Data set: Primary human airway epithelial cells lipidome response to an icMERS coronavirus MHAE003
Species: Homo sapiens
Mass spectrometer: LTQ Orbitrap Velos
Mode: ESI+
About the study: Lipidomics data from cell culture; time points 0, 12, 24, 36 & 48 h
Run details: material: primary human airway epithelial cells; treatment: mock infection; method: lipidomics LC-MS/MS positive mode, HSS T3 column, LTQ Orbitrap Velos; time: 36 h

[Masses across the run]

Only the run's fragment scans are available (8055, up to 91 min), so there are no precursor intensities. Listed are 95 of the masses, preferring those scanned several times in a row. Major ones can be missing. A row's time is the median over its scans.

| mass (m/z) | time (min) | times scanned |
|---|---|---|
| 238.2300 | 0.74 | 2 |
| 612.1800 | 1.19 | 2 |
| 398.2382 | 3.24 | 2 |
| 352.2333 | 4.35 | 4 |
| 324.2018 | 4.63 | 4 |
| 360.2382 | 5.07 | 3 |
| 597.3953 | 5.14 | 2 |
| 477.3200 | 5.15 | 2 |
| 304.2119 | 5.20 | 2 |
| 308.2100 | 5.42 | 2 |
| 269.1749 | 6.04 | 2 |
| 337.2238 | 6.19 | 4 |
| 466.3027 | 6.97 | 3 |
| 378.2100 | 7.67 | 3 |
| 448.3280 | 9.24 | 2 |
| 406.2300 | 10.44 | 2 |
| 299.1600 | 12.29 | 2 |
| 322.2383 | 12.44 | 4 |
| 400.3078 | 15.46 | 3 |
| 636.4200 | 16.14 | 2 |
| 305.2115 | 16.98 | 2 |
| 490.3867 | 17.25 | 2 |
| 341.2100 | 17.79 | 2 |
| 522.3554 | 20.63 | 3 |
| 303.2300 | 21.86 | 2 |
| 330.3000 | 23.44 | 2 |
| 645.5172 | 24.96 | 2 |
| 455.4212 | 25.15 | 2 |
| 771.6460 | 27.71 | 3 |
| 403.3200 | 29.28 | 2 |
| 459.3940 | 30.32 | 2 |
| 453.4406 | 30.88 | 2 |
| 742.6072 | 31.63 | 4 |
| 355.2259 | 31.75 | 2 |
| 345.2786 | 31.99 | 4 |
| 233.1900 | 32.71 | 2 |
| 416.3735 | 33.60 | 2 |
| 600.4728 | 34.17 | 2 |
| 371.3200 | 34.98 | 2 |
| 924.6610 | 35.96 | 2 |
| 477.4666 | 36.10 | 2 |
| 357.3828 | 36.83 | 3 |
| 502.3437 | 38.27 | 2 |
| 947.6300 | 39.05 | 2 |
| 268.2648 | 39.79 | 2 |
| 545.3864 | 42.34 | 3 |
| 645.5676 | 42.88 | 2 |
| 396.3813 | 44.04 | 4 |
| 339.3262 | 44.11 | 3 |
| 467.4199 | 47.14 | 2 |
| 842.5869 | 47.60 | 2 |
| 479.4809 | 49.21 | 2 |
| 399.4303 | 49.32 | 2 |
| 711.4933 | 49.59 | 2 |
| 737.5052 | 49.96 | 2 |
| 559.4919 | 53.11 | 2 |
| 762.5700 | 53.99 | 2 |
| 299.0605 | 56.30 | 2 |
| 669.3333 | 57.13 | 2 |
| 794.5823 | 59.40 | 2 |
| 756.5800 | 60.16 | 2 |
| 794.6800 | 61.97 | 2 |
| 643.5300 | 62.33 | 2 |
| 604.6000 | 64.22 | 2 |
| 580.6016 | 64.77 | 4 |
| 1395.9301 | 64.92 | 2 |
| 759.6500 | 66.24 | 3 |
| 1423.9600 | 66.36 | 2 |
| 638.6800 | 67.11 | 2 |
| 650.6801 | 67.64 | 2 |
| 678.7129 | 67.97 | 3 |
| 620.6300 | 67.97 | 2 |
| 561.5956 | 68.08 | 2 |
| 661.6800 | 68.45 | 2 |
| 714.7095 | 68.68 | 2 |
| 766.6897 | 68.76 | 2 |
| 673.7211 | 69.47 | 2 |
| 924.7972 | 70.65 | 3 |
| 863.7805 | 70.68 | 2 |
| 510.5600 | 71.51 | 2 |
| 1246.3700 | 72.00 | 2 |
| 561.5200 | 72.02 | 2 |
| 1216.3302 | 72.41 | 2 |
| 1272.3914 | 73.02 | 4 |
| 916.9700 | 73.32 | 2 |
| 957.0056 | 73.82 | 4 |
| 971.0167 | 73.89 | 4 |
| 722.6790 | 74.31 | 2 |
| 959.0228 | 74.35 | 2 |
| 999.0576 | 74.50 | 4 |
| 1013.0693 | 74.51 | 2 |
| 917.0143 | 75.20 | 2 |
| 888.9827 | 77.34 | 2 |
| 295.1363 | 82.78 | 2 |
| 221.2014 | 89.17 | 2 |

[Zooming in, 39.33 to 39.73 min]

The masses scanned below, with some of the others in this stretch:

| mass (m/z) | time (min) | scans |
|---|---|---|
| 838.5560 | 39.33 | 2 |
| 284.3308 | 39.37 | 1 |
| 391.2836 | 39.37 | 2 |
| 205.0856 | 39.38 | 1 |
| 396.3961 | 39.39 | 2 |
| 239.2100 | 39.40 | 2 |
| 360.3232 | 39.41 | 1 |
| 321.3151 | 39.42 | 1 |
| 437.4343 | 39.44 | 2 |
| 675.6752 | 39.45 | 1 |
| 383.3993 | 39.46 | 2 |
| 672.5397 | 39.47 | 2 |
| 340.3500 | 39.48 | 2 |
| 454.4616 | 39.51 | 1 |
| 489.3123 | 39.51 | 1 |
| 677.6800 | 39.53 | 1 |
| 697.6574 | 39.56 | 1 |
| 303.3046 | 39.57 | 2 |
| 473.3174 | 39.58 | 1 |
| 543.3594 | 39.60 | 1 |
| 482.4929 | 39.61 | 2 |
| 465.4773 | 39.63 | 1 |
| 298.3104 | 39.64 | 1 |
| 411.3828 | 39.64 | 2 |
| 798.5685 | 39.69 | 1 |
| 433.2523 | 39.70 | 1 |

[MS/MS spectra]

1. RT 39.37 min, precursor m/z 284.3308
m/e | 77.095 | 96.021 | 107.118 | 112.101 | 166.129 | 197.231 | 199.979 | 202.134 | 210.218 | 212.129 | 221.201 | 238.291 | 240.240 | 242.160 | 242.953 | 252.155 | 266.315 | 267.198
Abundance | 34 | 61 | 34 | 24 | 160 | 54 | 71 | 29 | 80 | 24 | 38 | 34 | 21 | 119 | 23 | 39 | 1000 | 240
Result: Ion formula probably C19H42N+. Much of the strong signal is not assigned to this ion.

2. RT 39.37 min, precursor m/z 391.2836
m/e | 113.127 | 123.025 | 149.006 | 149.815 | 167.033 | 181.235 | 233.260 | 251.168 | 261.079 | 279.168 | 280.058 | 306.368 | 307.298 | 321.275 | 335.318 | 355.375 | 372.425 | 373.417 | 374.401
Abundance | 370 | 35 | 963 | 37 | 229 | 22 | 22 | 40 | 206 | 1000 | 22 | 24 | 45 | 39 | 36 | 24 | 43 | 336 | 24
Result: Ion formula probably C24H39O4+. Much of the strong signal is not assigned to this ion.

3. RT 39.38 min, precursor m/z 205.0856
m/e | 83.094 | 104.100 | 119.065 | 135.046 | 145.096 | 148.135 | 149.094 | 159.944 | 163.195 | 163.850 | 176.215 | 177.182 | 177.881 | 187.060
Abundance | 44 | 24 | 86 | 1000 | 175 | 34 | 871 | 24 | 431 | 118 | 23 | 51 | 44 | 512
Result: Composition C12H13O3+; not identified further. This scan alone may not settle the call. Much of the strong signal is not assigned to this ion.

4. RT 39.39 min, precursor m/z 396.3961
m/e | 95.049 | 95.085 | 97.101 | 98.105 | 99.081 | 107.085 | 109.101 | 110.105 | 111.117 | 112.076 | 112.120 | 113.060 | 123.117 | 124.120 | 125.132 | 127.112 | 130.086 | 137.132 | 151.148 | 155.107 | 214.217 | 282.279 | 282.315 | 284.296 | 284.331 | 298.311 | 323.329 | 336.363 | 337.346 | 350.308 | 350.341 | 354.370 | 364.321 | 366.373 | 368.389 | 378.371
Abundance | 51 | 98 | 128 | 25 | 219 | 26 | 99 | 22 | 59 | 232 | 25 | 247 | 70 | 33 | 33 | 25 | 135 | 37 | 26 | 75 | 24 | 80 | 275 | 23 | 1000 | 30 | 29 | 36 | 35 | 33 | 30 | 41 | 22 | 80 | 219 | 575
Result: Low-mass fragments fit 123.117 C9H15+, 111.117 C8H15+, 109.101 C8H13+, 97.101 C7H13+, 95.085 C7H11+.

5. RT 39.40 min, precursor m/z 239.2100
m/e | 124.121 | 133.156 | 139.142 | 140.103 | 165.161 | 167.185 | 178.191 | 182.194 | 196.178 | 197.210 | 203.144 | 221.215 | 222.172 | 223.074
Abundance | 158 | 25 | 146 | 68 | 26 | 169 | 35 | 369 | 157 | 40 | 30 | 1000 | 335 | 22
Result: Composition C14H27N2O+; not identified further. This scan alone may not settle the call. Much of the strong signal is not assigned to this ion.

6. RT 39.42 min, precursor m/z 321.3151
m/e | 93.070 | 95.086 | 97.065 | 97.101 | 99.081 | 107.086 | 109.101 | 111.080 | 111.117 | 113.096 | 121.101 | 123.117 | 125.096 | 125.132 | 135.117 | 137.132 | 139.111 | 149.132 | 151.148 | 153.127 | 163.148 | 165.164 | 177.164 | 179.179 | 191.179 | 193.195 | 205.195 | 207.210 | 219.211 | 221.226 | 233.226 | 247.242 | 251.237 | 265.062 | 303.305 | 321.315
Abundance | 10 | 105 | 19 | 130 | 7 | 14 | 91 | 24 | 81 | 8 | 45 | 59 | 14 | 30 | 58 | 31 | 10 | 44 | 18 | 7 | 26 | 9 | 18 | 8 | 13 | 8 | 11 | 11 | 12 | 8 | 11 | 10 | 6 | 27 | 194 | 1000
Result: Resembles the [M+H-H2O]+ spectrum of Lactobacillic acid (CCCCCCC1CC1CCCCCCCCCC(=O)O, m/z 279.2682); the precursor differs by +C3H6. Ion formula C22H41O+.
Peaks: 93.070 C7H9+ | 95.086 C7H11+ | 97.065 C6H9O+ | 97.101 C7H13+ | 99.081 C6H11O+ | 107.086 C8H11+ | 109.101 C8H13+ | 111.080 C7H11O+ | 111.117 C8H15+ | 113.096 C7H13O+ | 121.101 C9H13+ | 123.117 C9H15+ | 125.096 C8H13O+ | 125.132 C9H17+ | 135.117 C10H15+ | 137.132 C10H17+ | 139.111 C9H15O+ | 149.132 C11H17+ | 151.148 C11H19+ | 153.127 C10H17O+ | 163.148 C12H19+ | 165.164 C12H21+ | 177.164 C13H21+ | 179.179 C13H23+ | 191.179 C14H23+ | 193.195 C14H25+ | 205.195 C15H25+ | 207.210 C15H27+ | 219.211 C16H27+ | 221.226 C16H29+ | 233.226 C17H29+ (C5H12O lost) | 247.242 C18H31+ (C4H10O lost) | 251.237 C17H31O+ (C5H10 lost) | 303.305 C22H39+ (H2O lost) | 321.315 C22H41O+ (precursor)

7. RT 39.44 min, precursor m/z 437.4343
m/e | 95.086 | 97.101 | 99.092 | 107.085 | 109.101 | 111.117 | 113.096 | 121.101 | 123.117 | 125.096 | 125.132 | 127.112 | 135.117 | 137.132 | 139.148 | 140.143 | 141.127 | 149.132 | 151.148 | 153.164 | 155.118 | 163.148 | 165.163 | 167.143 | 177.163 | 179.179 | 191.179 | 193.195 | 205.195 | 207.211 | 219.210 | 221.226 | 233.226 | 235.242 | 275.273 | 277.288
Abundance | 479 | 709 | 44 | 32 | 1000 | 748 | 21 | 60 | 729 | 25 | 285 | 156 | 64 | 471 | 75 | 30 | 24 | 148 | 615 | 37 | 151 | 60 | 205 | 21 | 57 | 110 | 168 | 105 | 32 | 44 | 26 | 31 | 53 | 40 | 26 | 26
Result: C29H57O2+; most likely C29H56O2 as [M+H]+. No structure assigned.
Peaks: 95.086 C7H11+ | 97.101 C7H13+ | 109.101 C8H13+ | 111.117 C8H15+ | 121.101 C9H13+ | 123.117 C9H15+ | 125.132 C9H17+ | 127.112 C8H15O+ | 135.117 C10H15+ | 137.132 C10H17+ | 139.148 C10H19+ | 149.132 C11H17+ | 151.148 C11H19+ | 163.148 C12H19+ | 165.163 C12H21+ | 177.163 C13H21+ | 179.179 C13H23+ | 191.179 C14H23+ | 193.195 C14H25+ | 207.211 C15H27+ | 233.226 C17H29+

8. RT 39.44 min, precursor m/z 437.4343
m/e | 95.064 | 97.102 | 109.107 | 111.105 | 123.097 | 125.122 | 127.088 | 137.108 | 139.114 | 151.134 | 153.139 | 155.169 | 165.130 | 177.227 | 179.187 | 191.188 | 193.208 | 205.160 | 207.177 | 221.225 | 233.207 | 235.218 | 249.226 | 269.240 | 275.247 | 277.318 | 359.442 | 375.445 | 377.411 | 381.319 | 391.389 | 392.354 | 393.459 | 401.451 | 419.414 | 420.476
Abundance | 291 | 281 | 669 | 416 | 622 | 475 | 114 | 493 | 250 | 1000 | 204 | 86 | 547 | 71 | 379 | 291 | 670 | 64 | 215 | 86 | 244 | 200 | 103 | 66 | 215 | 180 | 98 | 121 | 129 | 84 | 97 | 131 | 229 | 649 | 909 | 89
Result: Composition C29H57O2+; not identified further. This scan alone may not settle the call. Much of the strong signal is not assigned to this ion.

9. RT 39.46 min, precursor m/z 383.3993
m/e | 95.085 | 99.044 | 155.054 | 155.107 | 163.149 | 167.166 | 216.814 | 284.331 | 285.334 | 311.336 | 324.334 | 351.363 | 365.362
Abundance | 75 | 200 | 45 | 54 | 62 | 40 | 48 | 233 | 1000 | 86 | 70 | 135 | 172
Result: Composition C24H51N2O+; not identified further. This scan alone may not settle the call.

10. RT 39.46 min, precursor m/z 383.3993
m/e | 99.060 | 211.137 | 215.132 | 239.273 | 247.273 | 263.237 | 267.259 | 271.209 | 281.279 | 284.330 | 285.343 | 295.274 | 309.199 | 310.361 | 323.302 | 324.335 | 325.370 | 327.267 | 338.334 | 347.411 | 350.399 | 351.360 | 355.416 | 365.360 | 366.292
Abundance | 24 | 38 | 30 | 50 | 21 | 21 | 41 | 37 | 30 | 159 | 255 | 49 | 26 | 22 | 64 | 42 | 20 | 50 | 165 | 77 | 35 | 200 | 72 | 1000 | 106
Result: Composition C24H51N2O+; not identified further. This scan alone may not settle the call. Much of the strong signal is not assigned to this ion.

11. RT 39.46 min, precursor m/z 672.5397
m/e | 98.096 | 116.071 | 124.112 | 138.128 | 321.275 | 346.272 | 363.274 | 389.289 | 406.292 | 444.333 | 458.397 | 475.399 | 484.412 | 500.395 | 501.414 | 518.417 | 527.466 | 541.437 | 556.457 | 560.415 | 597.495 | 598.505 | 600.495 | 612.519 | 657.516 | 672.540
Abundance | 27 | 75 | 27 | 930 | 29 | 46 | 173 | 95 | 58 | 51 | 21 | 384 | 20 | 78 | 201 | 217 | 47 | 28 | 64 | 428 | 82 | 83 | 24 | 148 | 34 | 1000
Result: Likely inorganic or metal-containing ion. This scan alone may not settle the call.

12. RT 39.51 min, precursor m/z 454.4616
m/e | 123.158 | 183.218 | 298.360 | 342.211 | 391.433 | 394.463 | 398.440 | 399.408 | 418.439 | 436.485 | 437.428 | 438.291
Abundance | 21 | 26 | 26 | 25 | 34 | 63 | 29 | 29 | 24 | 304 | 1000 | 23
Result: Elutes with scan 7, and the two masses fit one molecule, C29H56O2, as [M+H]+ there and [M+NH4]+ here. The ion is then C29H60NO2+.

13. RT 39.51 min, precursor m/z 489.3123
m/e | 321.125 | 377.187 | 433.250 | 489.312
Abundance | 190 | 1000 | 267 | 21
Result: C29H46O4P+; most likely C29H45O4P as [M+H]+. No structure assigned.
Peaks: 321.125 C17H22O4P+ | 377.187 C21H30O4P+ | 433.250 C25H38O4P+ (C4H8 lost) | 489.312 C29H46O4P+ (precursor)
Structure candidates for C29H45O4P [M+H]+, most likely first: bis(2,4-ditert-butylphenyl) methyl phosphate, COP(=O)(Oc1ccc(C(C)(C)C)cc1C(C)(C)C)Oc1ccc(C(C)(C)C)cc1C(C)(C)C (0.31) | none of these (0.69)

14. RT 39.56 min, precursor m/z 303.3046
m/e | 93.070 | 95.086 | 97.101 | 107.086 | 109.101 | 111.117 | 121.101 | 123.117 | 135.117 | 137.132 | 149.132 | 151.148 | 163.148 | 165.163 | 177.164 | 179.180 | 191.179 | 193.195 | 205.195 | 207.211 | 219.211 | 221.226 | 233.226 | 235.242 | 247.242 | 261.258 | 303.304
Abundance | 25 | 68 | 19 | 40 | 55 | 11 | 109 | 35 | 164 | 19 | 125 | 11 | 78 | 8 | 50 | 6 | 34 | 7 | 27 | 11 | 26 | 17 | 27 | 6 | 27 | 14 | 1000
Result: Composition C22H39+; not identified further.
Peaks: 93.070 C7H9+ | 95.086 C7H11+ | 97.101 C7H13+ | 107.086 C8H11+ | 109.101 C8H13+ | 111.117 C8H15+ | 121.101 C9H13+ | 123.117 C9H15+ | 135.117 C10H15+ | 137.132 C10H17+ | 149.132 C11H17+ | 151.148 C11H19+ | 163.148 C12H19+ | 165.163 C12H21+ | 177.164 C13H21+ | 191.179 C14H23+ | 193.195 C14H25+ | 205.195 C15H25+ (C7H14 lost) | 207.211 C15H27+ (C7H12 lost) | 219.211 C16H27+ (C6H12 lost) | 221.226 C16H29+ (C6H10 lost) | 233.226 C17H29+ (C5H10 lost) | 247.242 C18H31+ (C4H8 lost) | 261.258 C19H33+ (C3H6 lost) | 303.304 C22H39+ (precursor)
Structure candidates for C22H38 [M+H]+, most likely first: CCC=CCC=CCC=CCC=CCCCCCCCCC (in silico) (0.11) | none of these (0.89)

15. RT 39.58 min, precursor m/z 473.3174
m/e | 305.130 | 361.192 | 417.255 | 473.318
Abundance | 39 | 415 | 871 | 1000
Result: C29H46O3P+; most likely C29H45O3P as [M+H]+. No structure assigned.
Peaks: 305.130 C17H22O3P+ | 361.192 C21H30O3P+ | 417.255 C25H38O3P+ (C4H8 lost) | 473.318 C29H46O3P+ (precursor)

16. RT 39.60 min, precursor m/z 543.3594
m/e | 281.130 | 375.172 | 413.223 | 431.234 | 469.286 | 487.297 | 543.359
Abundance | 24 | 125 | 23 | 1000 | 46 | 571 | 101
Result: C33H52O4P+; most likely C33H51O4P as [M+H]+. No structure assigned.
Peaks: 375.172 C21H28O4P+ | 431.234 C25H36O4P+ | 469.286 C29H42O3P+ (C4H10O lost) | 487.297 C29H44O4P+ (C4H8 lost) | 543.359 C33H52O4P+ (precursor)
Structure candidates for C33H51O4P [M+H]+, most likely first: CCC(C)OP1(=O)Oc2c(cc(C(C)(C)C)cc2C(C)(C)C)Cc2cc(C(C)(C)C)cc(C(C)(C)C)c2O1 (0.14) | none of these (0.86)

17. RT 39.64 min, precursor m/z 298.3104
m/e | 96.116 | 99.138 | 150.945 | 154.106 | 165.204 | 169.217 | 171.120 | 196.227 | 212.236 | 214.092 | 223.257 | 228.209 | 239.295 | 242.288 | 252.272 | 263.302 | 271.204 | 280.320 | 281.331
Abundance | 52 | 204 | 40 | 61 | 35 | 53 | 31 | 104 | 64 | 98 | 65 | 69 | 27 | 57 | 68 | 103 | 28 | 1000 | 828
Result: Composition C19H40NO+; not identified further.

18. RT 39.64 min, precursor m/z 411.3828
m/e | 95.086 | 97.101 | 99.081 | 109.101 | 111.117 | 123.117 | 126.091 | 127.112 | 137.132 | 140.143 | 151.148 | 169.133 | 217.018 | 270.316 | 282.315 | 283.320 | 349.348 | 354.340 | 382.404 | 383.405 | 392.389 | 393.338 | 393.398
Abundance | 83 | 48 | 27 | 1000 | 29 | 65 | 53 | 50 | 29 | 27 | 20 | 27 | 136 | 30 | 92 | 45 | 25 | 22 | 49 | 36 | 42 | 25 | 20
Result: C26H51O3+; most likely C26H50O3 as [M+H]+. No structure assigned.
Peaks: 95.086 C7H11+ | 97.101 C7H13+ | 109.101 C8H13+ | 123.117 C9H15+ | 127.112 C8H15O+

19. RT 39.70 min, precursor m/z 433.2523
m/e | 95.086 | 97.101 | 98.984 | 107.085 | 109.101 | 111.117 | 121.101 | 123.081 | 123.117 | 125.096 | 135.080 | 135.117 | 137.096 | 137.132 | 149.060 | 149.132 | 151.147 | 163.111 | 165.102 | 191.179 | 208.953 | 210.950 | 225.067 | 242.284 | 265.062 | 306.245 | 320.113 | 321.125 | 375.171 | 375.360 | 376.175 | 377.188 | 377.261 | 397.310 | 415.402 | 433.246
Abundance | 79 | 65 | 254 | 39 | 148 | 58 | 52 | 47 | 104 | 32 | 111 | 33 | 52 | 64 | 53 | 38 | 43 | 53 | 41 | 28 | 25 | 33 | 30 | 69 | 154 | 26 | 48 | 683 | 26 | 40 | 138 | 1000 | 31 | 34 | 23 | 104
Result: C25H38O4P+; most likely C25H37O4P as [M+H]+. No structure assigned.
Peaks: 95.086 C7H11+ | 97.101 C7H13+ | 98.984 H4O4P+ | 109.101 C8H13+ | 111.117 C8H15+ | 121.101 C9H13+ | 123.081 C8H11O+ | 123.117 C9H15+ | 135.080 C9H11O+ | 137.096 C9H13O+ | 137.132 C10H17+ | 151.147 C11H19+ | 163.111 C11H15O+ | 265.062 C13H14O4P+ | 321.125 C17H22O4P+ | 377.188 C21H30O4P+ (C4H8 lost) | 433.246 C25H38O4P+ (precursor)

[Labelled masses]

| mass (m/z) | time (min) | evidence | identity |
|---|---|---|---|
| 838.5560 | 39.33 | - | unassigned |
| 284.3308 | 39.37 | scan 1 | tentatively C19H42N+ (the spectrum may be mixed) |
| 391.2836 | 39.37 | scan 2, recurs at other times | tentatively C24H39O4+ (the spectrum may be mixed) (perhaps background, or a peak's tail) |
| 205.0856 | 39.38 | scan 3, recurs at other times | probably C12H13O3+ (the spectrum may be mixed) (perhaps background, or a peak's tail) |
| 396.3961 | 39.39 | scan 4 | unassigned |
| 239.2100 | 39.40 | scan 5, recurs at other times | probably C14H27N2O+ (the spectrum may be mixed) (perhaps background, or a peak's tail) |
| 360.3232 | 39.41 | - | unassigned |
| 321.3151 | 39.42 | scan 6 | C22H41O+ |
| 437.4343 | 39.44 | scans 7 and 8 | probably C29H56O2 [M+H]+ |
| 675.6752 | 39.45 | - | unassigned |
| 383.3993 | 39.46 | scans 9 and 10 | probably C24H51N2O+ |
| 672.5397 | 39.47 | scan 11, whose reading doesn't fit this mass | unassigned |
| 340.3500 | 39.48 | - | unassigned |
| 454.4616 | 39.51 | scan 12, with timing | probably [M+NH4]+ of the molecule that gives 437.4343 (C29H56O2) |
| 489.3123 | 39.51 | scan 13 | probably C29H45O4P [M+H]+ |
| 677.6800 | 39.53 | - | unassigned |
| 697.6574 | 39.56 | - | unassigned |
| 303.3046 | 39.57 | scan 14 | C22H39+ |
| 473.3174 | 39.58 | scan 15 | probably C29H45O3P [M+H]+ |
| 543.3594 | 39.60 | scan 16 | probably C33H51O4P [M+H]+ |
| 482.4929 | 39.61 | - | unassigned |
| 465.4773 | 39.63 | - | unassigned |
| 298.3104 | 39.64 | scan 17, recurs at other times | probably C19H40NO+ (perhaps background, or a peak's tail) |
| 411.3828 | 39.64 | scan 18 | probably C26H50O3 [M+H]+ |
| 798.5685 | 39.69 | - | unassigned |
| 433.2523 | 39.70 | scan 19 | probably C25H37O4P [M+H]+ |

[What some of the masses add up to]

- At 39.44 min, 2 masses probably come from one molecule, C29H56O2: 437.4343 [M+H]+ and 454.4616 [M+NH4]+.